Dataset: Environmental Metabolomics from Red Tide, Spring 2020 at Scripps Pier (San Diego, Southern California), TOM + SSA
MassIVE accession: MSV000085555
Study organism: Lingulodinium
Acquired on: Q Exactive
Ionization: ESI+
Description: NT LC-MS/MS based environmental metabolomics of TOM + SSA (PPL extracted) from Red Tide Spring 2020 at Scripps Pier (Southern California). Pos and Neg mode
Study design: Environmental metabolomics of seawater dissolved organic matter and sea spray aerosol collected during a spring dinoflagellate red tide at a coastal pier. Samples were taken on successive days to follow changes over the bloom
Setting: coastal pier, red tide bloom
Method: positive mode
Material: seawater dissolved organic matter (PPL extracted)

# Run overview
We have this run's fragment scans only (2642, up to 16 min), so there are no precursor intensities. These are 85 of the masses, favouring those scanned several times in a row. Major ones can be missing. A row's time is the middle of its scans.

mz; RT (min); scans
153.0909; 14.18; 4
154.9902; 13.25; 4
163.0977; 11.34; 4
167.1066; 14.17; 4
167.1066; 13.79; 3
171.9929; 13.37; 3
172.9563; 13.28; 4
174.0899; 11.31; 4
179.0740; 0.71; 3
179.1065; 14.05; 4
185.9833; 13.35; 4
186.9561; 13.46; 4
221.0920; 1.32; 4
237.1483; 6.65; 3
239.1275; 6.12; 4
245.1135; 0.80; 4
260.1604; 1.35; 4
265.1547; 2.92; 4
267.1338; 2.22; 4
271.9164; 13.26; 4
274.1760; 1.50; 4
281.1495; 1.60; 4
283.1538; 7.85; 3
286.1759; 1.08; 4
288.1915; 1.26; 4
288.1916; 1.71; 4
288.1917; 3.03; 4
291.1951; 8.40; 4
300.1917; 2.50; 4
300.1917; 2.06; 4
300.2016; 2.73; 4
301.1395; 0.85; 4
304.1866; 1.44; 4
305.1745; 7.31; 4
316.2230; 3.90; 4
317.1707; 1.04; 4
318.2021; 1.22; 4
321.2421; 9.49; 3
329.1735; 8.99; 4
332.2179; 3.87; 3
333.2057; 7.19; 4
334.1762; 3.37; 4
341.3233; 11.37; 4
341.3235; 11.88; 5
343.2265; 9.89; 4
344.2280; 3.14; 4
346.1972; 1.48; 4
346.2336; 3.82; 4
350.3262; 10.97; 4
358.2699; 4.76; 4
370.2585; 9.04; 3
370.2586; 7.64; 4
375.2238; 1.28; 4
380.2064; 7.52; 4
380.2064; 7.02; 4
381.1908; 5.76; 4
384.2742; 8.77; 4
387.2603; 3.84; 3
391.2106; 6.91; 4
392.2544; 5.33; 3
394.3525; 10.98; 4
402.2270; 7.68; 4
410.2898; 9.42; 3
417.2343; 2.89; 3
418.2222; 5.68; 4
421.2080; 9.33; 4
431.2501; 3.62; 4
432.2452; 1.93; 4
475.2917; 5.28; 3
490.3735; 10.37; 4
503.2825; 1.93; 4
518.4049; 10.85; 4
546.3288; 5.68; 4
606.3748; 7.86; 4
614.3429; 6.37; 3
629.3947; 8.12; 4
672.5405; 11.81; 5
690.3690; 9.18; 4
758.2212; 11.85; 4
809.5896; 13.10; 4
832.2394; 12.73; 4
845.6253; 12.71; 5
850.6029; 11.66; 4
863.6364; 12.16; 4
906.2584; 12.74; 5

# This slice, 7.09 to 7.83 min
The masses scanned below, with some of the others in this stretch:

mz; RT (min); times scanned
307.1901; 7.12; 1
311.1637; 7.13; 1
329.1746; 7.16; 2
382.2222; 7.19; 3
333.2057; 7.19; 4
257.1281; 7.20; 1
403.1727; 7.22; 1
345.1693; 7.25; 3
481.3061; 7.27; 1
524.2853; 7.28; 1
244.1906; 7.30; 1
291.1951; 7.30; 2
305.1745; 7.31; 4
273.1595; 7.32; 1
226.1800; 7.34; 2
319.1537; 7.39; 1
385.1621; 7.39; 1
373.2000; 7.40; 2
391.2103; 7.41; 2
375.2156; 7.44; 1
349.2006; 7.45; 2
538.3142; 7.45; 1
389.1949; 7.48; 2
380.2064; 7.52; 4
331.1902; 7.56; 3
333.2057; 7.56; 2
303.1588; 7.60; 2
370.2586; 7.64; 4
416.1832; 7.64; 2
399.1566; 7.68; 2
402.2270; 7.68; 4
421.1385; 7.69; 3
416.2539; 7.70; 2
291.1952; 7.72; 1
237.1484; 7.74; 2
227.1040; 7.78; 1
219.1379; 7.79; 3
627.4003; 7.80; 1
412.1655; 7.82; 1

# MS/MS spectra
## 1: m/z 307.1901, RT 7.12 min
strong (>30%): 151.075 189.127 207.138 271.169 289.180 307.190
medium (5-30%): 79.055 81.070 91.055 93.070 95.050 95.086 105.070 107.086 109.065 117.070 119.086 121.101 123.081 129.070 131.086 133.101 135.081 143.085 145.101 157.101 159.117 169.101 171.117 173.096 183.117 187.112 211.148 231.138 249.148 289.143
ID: Composition C18H27O4+; not identified further. Confidence 1.00.
Peak assignments:
307.190 = precursor
289.180 = C18H25O3+
271.169 = C18H23O2+
249.148 = C15H21O3+
231.138 = C15H19O2+
211.148 = C16H19+
207.138 = C13H19O2+
189.127 = C13H17O+
187.112 = C13H15O+
173.096 = C12H13O+
171.117 = C13H15+
159.117 = C12H15+
157.101 = C12H13+
151.075 = C9H11O2+
145.101 = C11H13+
143.085 = C11H11+
135.081 = C9H11O+
133.101 = C10H13+
131.086 = C10H11+
129.070 = C10H9+
123.081 = C8H11O+
121.101 = C9H13+
119.086 = C9H11+
117.070 = C9H9+
109.065 = C7H9O+
107.086 = C8H11+
105.070 = C8H9+
95.086 = C7H11+
95.050 = C6H7O+
93.070 = C7H9+
91.055 = C7H7+
81.070 = C6H9+
79.055 = C6H7+

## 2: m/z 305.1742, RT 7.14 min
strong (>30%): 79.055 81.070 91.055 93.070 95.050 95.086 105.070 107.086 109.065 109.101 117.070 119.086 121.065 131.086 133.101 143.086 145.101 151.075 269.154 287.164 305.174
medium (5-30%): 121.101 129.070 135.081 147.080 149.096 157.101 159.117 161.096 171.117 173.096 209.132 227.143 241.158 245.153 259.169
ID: Composition C18H25O4+; not identified further. Confidence 1.00.
Peak assignments:
305.174 = precursor
287.164 = C18H23O3+
269.154 = C18H21O2+
259.169 = C17H23O2+
245.153 = C16H21O2+
241.158 = C17H21O+
227.143 = C16H19O+
209.132 = C16H17+
173.096 = C12H13O+
171.117 = C13H15+
161.096 = C11H13O+
159.117 = C12H15+
157.101 = C12H13+
151.075 = C9H11O2+
149.096 = C10H13O+
147.080 = C10H11O+
145.101 = C11H13+
143.086 = C11H11+
135.081 = C9H11O+
133.101 = C10H13+
131.086 = C10H11+
129.070 = C10H9+
121.101 = C9H13+
121.065 = C8H9O+
119.086 = C9H11+
117.070 = C9H9+
109.101 = C8H13+
109.065 = C7H9O+
107.086 = C8H11+
105.070 = C8H9+
95.086 = C7H11+
95.050 = C6H7O+
93.070 = C7H9+
91.055 = C7H7+
81.070 = C6H9+
79.055 = C6H7+

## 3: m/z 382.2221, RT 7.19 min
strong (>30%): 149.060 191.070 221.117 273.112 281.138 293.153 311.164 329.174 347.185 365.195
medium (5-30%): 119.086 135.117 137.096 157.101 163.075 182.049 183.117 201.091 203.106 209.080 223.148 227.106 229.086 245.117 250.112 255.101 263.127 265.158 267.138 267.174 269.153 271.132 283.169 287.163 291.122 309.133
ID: C20H32NO6+; most likely C20H28O6 as [M+NH4]+. No structure assigned. Confidence 0.99.
Peak assignments:
365.195 = C20H29O6+
347.185 = C20H27O5+
329.174 = C20H25O4+
311.164 = C20H23O3+
309.133 = C16H21O6+
293.153 = C20H21O2+
287.163 = C18H23O3+
283.169 = C19H23O2+
281.138 = C15H21O5+
271.132 = C17H19O3+
269.153 = C18H21O2+
267.174 = C19H23O+
267.138 = C18H19O2+
265.158 = C19H21O+
263.127 = C15H19O4+
223.148 = C17H19+
221.117 = C13H17O3+
209.080 = C11H13O4+
203.106 = C13H15O2+
201.091 = C13H13O2+
191.070 = C11H11O3+
183.117 = C14H15+
163.075 = C10H11O2+
157.101 = C12H13+
149.060 = C9H9O2+
137.096 = C9H13O+
135.117 = C10H15+
119.086 = C9H11+

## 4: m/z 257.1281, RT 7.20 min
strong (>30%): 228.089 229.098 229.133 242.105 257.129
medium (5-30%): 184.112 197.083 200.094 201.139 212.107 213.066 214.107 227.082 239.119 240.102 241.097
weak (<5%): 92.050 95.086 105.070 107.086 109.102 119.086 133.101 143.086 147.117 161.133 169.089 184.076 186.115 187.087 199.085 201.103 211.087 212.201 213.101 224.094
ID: Composition C15H17N2O2+; not identified further. Confidence 1.00.
Peak assignments:
257.129 = precursor
242.105 = C14H14N2O2+•
241.097 = C14H13N2O2+
240.102 = C15H14NO2+
229.133 = C14H17N2O+
229.098 = C13H13N2O2+
228.089 = C13H12N2O2+•
227.082 = C13H11N2O2+
213.101 = C13H13N2O+
213.066 = C12H9N2O2+
212.107 = C14H14NO+
211.087 = C13H11N2O+
201.139 = C13H17N2+
201.103 = C12H13N2O+
200.094 = C12H12N2O+•
187.087 = C11H11N2O+
184.112 = C13H14N+
161.133 = C12H17+
95.086 = C7H11+

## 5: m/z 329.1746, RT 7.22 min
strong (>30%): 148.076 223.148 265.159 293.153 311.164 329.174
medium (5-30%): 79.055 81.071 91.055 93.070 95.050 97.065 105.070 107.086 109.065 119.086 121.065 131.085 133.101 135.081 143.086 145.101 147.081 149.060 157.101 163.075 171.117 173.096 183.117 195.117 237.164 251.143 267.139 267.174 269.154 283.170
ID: Comes out with scan 3, and together they fit one molecule, C20H28O6, as [M+NH4]+ there and [M+H-2H2O]+ here. That would make the ion C20H25O4+.
Peak assignments:
329.174 = precursor
311.164 = C20H23O3+
293.153 = C20H21O2+
283.170 = C19H23O2+
269.154 = C18H21O2+
267.174 = C19H23O+
267.139 = C18H19O2+
265.159 = C19H21O+
251.143 = C18H19O+
237.164 = C18H21+
223.148 = C17H19+
195.117 = C15H15+
183.117 = C14H15+
173.096 = C12H13O+
171.117 = C13H15+
163.075 = C10H11O2+
157.101 = C12H13+
149.060 = C9H9O2+
147.081 = C10H11O+
145.101 = C11H13+
143.086 = C11H11+
135.081 = C9H11O+
133.101 = C10H13+
131.085 = C10H11+
121.065 = C8H9O+
119.086 = C9H11+
109.065 = C7H9O+
107.086 = C8H11+
105.070 = C8H9+
97.065 = C6H9O+
95.050 = C6H7O+
93.070 = C7H9+
91.055 = C7H7+
81.071 = C6H9+
79.055 = C6H7+

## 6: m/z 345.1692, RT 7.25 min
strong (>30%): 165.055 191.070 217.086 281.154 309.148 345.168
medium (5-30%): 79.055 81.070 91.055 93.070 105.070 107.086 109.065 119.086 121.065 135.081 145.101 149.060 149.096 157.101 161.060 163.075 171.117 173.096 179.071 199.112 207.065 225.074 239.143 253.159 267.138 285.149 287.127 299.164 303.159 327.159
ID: Composition C20H25O5+; not identified further. Confidence 1.00.
Peak assignments:
345.168 = precursor
327.159 = C20H23O4+
309.148 = C20H21O3+
303.159 = C18H23O4+
299.164 = C19H23O3+
287.127 = C17H19O4+
285.149 = C18H21O3+
281.154 = C19H21O2+
267.138 = C18H19O2+
253.159 = C18H21O+
239.143 = C17H19O+
217.086 = C13H13O3+
207.065 = C11H11O4+
199.112 = C14H15O+
191.070 = C11H11O3+
179.071 = C10H11O3+
173.096 = C12H13O+
171.117 = C13H15+
165.055 = C9H9O3+
163.075 = C10H11O2+
161.060 = C10H9O2+
157.101 = C12H13+
149.096 = C10H13O+
149.060 = C9H9O2+
145.101 = C11H13+
135.081 = C9H11O+
121.065 = C8H9O+
119.086 = C9H11+
109.065 = C7H9O+
107.086 = C8H11+
105.070 = C8H9+
93.070 = C7H9+
91.055 = C7H7+
81.070 = C6H9+
79.055 = C6H7+

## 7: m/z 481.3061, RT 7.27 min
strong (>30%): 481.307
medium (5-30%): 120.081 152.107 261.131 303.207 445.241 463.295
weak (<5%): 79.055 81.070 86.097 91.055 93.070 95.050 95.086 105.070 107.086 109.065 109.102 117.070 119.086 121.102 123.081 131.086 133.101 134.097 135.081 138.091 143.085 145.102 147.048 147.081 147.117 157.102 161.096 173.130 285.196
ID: Tentative composition C29H41N2O4+. A better scan would help confirm this. Confidence 0.87.
Peak assignments:
481.307 = precursor
463.295 = C29H39N2O3+
303.207 = C18H27N2O2+
285.196 = C18H25N2O+
173.130 = C8H17N2O2+
161.096 = C11H13O+
157.102 = C12H13+
152.107 = C9H14NO+
147.117 = C11H15+
147.081 = C10H11O+
145.102 = C11H13+
143.085 = C11H11+
138.091 = C8H12NO+
135.081 = C9H11O+
134.097 = C9H12N+
133.101 = C10H13+
131.086 = C10H11+
123.081 = C8H11O+
121.102 = C9H13+
119.086 = C9H11+
117.070 = C9H9+
109.102 = C8H13+
109.065 = C7H9O+
107.086 = C8H11+
105.070 = C8H9+
95.086 = C7H11+
95.050 = C6H7O+
93.070 = C7H9+
91.055 = C7H7+
86.097 = C5H12N+
81.070 = C6H9+
79.055 = C6H7+

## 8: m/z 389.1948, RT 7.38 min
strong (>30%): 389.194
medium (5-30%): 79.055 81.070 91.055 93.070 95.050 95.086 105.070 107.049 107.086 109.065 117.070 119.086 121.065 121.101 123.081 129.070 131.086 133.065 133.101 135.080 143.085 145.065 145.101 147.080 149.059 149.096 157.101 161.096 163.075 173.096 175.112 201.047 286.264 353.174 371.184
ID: Composition C22H29O6+; not identified further. Confidence 0.94.
Peak assignments:
389.194 = precursor
371.184 = C22H27O5+
353.174 = C22H25O4+
175.112 = C12H15O+
173.096 = C12H13O+
163.075 = C10H11O2+
161.096 = C11H13O+
157.101 = C12H13+
149.096 = C10H13O+
149.059 = C9H9O2+
147.080 = C10H11O+
145.101 = C11H13+
145.065 = C10H9O+
143.085 = C11H11+
135.080 = C9H11O+
133.101 = C10H13+
133.065 = C9H9O+
131.086 = C10H11+
129.070 = C10H9+
123.081 = C8H11O+
121.101 = C9H13+
121.065 = C8H9O+
119.086 = C9H11+
117.070 = C9H9+
109.065 = C7H9O+
107.086 = C8H11+
107.049 = C7H7O+
105.070 = C8H9+
95.086 = C7H11+
95.050 = C6H7O+
93.070 = C7H9+
91.055 = C7H7+
81.070 = C6H9+
79.055 = C6H7+

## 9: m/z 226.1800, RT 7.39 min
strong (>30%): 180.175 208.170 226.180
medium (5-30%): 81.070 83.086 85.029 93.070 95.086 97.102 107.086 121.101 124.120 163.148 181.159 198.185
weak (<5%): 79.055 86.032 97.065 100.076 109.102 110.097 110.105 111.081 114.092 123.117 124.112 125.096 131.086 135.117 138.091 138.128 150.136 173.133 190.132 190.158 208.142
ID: Composition C13H24NO2+; not identified further. Confidence 0.99.
Peak assignments:
226.180 = precursor
208.170 = C13H22NO+
198.185 = C12H24NO+
190.158 = C13H20N+
181.159 = C12H21O+
180.175 = C12H22N+
173.133 = C13H17+
163.148 = C12H19+
138.128 = C9H16N+
138.091 = C8H12NO+
135.117 = C10H15+
131.086 = C10H11+
125.096 = C8H13O+
124.112 = C8H14N+
123.117 = C9H15+
121.101 = C9H13+
114.092 = C6H12NO+
111.081 = C7H11O+
110.097 = C7H12N+
109.102 = C8H13+
107.086 = C8H11+
100.076 = C5H10NO+
97.102 = C7H13+
97.065 = C6H9O+
95.086 = C7H11+
93.070 = C7H9+
85.029 = C4H5O2+
83.086 = C6H11+
81.070 = C6H9+
79.055 = C6H7+

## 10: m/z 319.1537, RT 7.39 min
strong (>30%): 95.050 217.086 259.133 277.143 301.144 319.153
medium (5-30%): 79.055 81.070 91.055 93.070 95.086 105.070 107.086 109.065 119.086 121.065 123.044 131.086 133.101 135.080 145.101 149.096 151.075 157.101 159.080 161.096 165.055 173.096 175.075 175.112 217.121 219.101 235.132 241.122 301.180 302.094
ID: Composition C18H23O5+; not identified further. Confidence 0.99.
Peak assignments:
319.153 = precursor
301.144 = C18H21O4+
277.143 = C16H21O4+
259.133 = C16H19O3+
241.122 = C16H17O2+
235.132 = C14H19O3+
219.101 = C13H15O3+
217.086 = C13H13O3+
175.112 = C12H15O+
175.075 = C11H11O2+
173.096 = C12H13O+
165.055 = C9H9O3+
161.096 = C11H13O+
159.080 = C11H11O+
157.101 = C12H13+
151.075 = C9H11O2+
149.096 = C10H13O+
145.101 = C11H13+
135.080 = C9H11O+
133.101 = C10H13+
131.086 = C10H11+
123.044 = C7H7O2+
121.065 = C8H9O+
119.086 = C9H11+
109.065 = C7H9O+
107.086 = C8H11+
105.070 = C8H9+
95.086 = C7H11+
95.050 = C6H7O+
93.070 = C7H9+
91.055 = C7H7+
81.070 = C6H9+
79.055 = C6H7+
Candidates for C18H22O5 [M+H]+, with the chance of each:
12% Laurycolactone A, CC1=CC(=O)C2(C)C1CC(=O)C1(C)C3C(=O)OC(C3C)C(O)C21
3% 3-hydroxy-5,17-dioxo-4,5-secoestra-2,10-diene-3-oic acid, CC12CCC3C(=CC=C(O)C(=O)O)C(=O)CCC3C1CCC2=O
85% not listed

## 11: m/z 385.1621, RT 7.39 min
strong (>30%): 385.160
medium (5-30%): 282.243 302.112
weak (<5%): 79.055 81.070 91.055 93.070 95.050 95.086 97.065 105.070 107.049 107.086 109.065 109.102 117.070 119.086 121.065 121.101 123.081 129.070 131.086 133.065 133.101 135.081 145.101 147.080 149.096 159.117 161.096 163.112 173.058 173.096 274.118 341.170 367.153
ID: C20H26NaO6+; most likely C20H26O6 as [M+Na]+. No structure assigned. Confidence 0.94.
Peak assignments:
385.160 = precursor
367.153 = C20H24NaO5+
302.112 = C15H19NaO5+•
274.118 = C14H19NaO4+•
173.096 = C12H13O+
173.058 = C9H10NaO2+
163.112 = C11H15O+
161.096 = C11H13O+
159.117 = C12H15+
149.096 = C10H13O+
147.080 = C10H11O+
145.101 = C11H13+
135.081 = C9H11O+
133.101 = C10H13+
133.065 = C9H9O+
131.086 = C10H11+
129.070 = C10H9+
123.081 = C8H11O+
121.101 = C9H13+
121.065 = C8H9O+
119.086 = C9H11+
117.070 = C9H9+
109.102 = C8H13+
109.065 = C7H9O+
107.086 = C8H11+
107.049 = C7H7O+
105.070 = C8H9+
97.065 = C6H9O+
95.086 = C7H11+
95.050 = C6H7O+
93.070 = C7H9+
91.055 = C7H7+
81.070 = C6H9+
79.055 = C6H7+
Candidates for C20H26O6 [M+Na]+, with the chance of each:
6% Enmein, C=C1C(=O)C23CC1CCC2C12COC(O)C1C(C)(C)C(O)CC2OC3=O
4% Secoisolariciresinol, COc1cc(CC(CO)C(CO)Cc2ccc(O)c(OC)c2)ccc1O
90% not listed

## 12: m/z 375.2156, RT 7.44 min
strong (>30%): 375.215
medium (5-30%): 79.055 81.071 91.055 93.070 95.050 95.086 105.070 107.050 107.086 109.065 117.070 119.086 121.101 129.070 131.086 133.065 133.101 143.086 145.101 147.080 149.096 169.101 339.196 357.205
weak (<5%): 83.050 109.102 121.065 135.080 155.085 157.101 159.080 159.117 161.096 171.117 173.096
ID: C22H31O5+; most likely C22H30O5 as [M+H]+. No structure assigned. Confidence 0.77.
Peak assignments:
375.215 = precursor
357.205 = C22H29O4+
339.196 = C22H27O3+
173.096 = C12H13O+
171.117 = C13H15+
169.101 = C13H13+
161.096 = C11H13O+
159.117 = C12H15+
159.080 = C11H11O+
157.101 = C12H13+
155.085 = C12H11+
149.096 = C10H13O+
147.080 = C10H11O+
145.101 = C11H13+
143.086 = C11H11+
135.080 = C9H11O+
133.101 = C10H13+
133.065 = C9H9O+
131.086 = C10H11+
129.070 = C10H9+
121.101 = C9H13+
121.065 = C8H9O+
119.086 = C9H11+
117.070 = C9H9+
109.102 = C8H13+
109.065 = C7H9O+
107.086 = C8H11+
107.050 = C7H7O+
105.070 = C8H9+
95.086 = C7H11+
95.050 = C6H7O+
93.070 = C7H9+
91.055 = C7H7+
83.050 = C5H7O+
81.071 = C6H9+
79.055 = C6H7+

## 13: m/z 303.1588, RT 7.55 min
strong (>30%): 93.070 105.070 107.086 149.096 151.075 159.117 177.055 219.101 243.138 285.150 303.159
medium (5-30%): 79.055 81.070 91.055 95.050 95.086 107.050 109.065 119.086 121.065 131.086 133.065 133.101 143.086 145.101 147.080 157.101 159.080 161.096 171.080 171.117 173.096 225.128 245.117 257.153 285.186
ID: Composition C18H23O4+; not identified further. Confidence 1.00.
Peak assignments:
303.159 = precursor
257.153 = C17H21O2+
245.117 = C15H17O3+
243.138 = C16H19O2+
225.128 = C16H17O+
219.101 = C13H15O3+
177.055 = C10H9O3+
173.096 = C12H13O+
171.117 = C13H15+
171.080 = C12H11O+
161.096 = C11H13O+
159.117 = C12H15+
159.080 = C11H11O+
157.101 = C12H13+
151.075 = C9H11O2+
149.096 = C10H13O+
147.080 = C10H11O+
145.101 = C11H13+
143.086 = C11H11+
133.101 = C10H13+
133.065 = C9H9O+
131.086 = C10H11+
121.065 = C8H9O+
119.086 = C9H11+
109.065 = C7H9O+
107.086 = C8H11+
107.050 = C7H7O+
105.070 = C8H9+
95.086 = C7H11+
95.050 = C6H7O+
93.070 = C7H9+
91.055 = C7H7+
81.070 = C6H9+
79.055 = C6H7+

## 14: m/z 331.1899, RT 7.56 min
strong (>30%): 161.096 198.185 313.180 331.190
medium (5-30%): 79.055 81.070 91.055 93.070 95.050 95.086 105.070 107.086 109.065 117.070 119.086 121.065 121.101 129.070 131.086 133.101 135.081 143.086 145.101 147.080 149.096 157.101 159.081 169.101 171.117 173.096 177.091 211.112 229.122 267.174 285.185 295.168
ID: Composition C20H27O4+; not identified further. Confidence 1.00.
Peak assignments:
331.190 = precursor
313.180 = C20H25O3+
285.185 = C19H25O2+
267.174 = C19H23O+
229.122 = C15H17O2+
211.112 = C15H15O+
177.091 = C11H13O2+
173.096 = C12H13O+
171.117 = C13H15+
169.101 = C13H13+
161.096 = C11H13O+
159.081 = C11H11O+
157.101 = C12H13+
149.096 = C10H13O+
147.080 = C10H11O+
145.101 = C11H13+
143.086 = C11H11+
135.081 = C9H11O+
133.101 = C10H13+
131.086 = C10H11+
129.070 = C10H9+
121.101 = C9H13+
121.065 = C8H9O+
119.086 = C9H11+
117.070 = C9H9+
109.065 = C7H9O+
107.086 = C8H11+
105.070 = C8H9+
95.086 = C7H11+
95.050 = C6H7O+
93.070 = C7H9+
91.055 = C7H7+
81.070 = C6H9+
79.055 = C6H7+

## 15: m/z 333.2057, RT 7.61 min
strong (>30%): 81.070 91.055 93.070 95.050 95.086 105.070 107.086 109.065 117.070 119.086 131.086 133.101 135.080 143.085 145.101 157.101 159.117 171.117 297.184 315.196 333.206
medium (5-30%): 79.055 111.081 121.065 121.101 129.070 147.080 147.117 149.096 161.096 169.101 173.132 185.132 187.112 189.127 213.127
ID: C20H29O4+; most likely C20H28O4 as [M+H]+. No structure assigned. Confidence 0.81.
Peak assignments:
333.206 = precursor
315.196 = C20H27O3+
213.127 = C15H17O+
189.127 = C13H17O+
187.112 = C13H15O+
185.132 = C14H17+
173.132 = C13H17+
171.117 = C13H15+
169.101 = C13H13+
161.096 = C11H13O+
159.117 = C12H15+
157.101 = C12H13+
149.096 = C10H13O+
147.117 = C11H15+
147.080 = C10H11O+
145.101 = C11H13+
143.085 = C11H11+
135.080 = C9H11O+
133.101 = C10H13+
131.086 = C10H11+
129.070 = C10H9+
121.101 = C9H13+
121.065 = C8H9O+
119.086 = C9H11+
117.070 = C9H9+
111.081 = C7H11O+
109.065 = C7H9O+
107.086 = C8H11+
105.070 = C8H9+
95.086 = C7H11+
95.050 = C6H7O+
93.070 = C7H9+
91.055 = C7H7+
81.070 = C6H9+
79.055 = C6H7+

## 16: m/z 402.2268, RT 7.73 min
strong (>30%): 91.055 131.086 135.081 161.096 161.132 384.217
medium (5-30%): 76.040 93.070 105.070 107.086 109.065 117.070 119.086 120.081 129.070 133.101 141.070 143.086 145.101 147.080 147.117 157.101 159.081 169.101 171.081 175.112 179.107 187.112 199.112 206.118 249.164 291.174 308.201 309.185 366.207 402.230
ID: Composition C23H32NO5+; not identified further. Confidence 0.97.
Peak assignments:
402.230 = precursor
384.217 = C23H30NO4+
366.207 = C23H28NO3+
309.185 = C21H25O2+
308.201 = C21H26NO+
291.174 = C21H23O+
249.164 = C19H21+
206.118 = C12H16NO2+
199.112 = C14H15O+
187.112 = C13H15O+
179.107 = C11H15O2+
175.112 = C12H15O+
171.081 = C12H11O+
169.101 = C13H13+
161.132 = C12H17+
161.096 = C11H13O+
159.081 = C11H11O+
157.101 = C12H13+
147.117 = C11H15+
147.080 = C10H11O+
145.101 = C11H13+
143.086 = C11H11+
141.070 = C11H9+
135.081 = C9H11O+
133.101 = C10H13+
131.086 = C10H11+
129.070 = C10H9+
119.086 = C9H11+
117.070 = C9H9+
109.065 = C7H9O+
107.086 = C8H11+
105.070 = C8H9+
93.070 = C7H9+
91.055 = C7H7+
76.040 = C2H6NO2+

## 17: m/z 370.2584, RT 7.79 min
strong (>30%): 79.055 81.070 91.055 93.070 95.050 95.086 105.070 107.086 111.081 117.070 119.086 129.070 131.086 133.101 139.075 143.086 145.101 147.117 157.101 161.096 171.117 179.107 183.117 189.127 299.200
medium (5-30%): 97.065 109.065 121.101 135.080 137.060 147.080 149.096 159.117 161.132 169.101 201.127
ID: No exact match. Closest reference: 7-hydroxy-1,4a-dimethyl-9-oxo-7-propan-2-yl-2,3,4,4b,5,6,10,10a-octahydrophenanthrene-1-carboxylic acid, CC(C)C1(O)C=C2C(=O)CC3C(C)(C(=O)O)CCCC3(C)C2CC1 ([M+NH4]+ 352.2482), shifted by +18.0106 (+H2O). 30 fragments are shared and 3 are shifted. Ion formula C20H36NO5+. The scaffold is a hypothesis.
Peak assignments:
201.127 = C14H17O+
189.127 = C13H17O+
183.117 = C14H15+
171.117 = C13H15+
169.101 = C13H13+
161.096 = C11H13O+
159.117 = C12H15+
157.101 = C12H13+
149.096 = C10H13O+
147.117 = C11H15+
147.080 = C10H11O+
145.101 = C11H13+
143.086 = C11H11+
139.075 = C8H11O2+
135.080 = C9H11O+
133.101 = C10H13+
131.086 = C10H11+
129.070 = C10H9+
121.101 = C9H13+
119.086 = C9H11+
117.070 = C9H9+
111.081 = C7H11O+
109.065 = C7H9O+
107.086 = C8H11+
105.070 = C8H9+
97.065 = C6H9O+
95.086 = C7H11+
95.050 = C6H7O+
93.070 = C7H9+
91.055 = C7H7+
81.070 = C6H9+
79.055 = C6H7+

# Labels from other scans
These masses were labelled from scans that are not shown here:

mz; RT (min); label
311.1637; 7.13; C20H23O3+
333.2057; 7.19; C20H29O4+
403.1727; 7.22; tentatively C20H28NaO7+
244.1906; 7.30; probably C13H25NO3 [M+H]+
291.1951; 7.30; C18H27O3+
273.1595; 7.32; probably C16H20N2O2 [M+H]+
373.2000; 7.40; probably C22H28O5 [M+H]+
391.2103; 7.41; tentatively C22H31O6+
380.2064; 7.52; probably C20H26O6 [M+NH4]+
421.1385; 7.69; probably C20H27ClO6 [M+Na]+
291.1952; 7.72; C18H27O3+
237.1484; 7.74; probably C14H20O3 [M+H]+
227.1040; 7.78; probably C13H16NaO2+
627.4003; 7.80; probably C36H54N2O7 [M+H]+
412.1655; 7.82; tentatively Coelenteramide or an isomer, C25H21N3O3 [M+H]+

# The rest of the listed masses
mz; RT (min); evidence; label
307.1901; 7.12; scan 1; C18H27O4+
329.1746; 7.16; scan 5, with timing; probably [M+H-2H2O]+ of the molecule that gives 382.2222 (C20H28O6)
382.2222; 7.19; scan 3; probably C20H28O6 [M+NH4]+
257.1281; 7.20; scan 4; C15H17N2O2+
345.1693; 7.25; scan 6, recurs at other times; C20H25O5+ (perhaps background, or a peak's tail)
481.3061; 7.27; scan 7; tentatively C29H41N2O4+
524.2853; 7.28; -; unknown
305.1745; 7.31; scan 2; C18H25O4+
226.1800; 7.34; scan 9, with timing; probably [M+H-H2O]+ of the molecule that gives 244.1906 (C13H25NO3)
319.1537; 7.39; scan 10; C18H23O5+
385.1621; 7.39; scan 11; probably C20H26O6 [M+Na]+
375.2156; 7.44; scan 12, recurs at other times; probably C22H30O5 [M+H]+ (perhaps background, or a peak's tail)
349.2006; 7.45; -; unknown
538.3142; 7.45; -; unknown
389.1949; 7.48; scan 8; C22H29O6+
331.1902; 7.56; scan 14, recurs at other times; C20H27O4+ (perhaps background, or a peak's tail)
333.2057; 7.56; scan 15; probably C20H28O4 [M+H]+
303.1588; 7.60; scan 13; C18H23O4+
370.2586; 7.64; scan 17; C20H36NO5+
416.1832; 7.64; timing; probably [M+NH4]+ of the molecule that gives 421.1385 (C20H27ClO6)
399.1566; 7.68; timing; probably [M+H]+ of the molecule that gives 421.1385 (C20H27ClO6)
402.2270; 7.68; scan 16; C23H32NO5+
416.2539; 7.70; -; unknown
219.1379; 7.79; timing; probably [M+H-H2O]+ of the molecule that gives 237.1484 (C14H20O3)

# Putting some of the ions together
- At 7.19 min, 2 masses probably come from one molecule, C20H28O6: 382.2222 [M+NH4]+ and 329.1746 [M+H-2H2O]+.
- At 7.30 min, 2 masses probably come from one molecule, C13H25NO3: 244.1906 [M+H]+ and 226.1800 [M+H-H2O]+.
- At 7.69 min, 3 masses probably come from one molecule, C20H27ClO6: 421.1385 [M+Na]+, 399.1566 [M+H]+ and 416.1832 [M+NH4]+.
- At 7.74 min, 2 masses probably come from one molecule, C14H20O3: 237.1484 [M+H]+ and 219.1379 [M+H-H2O]+.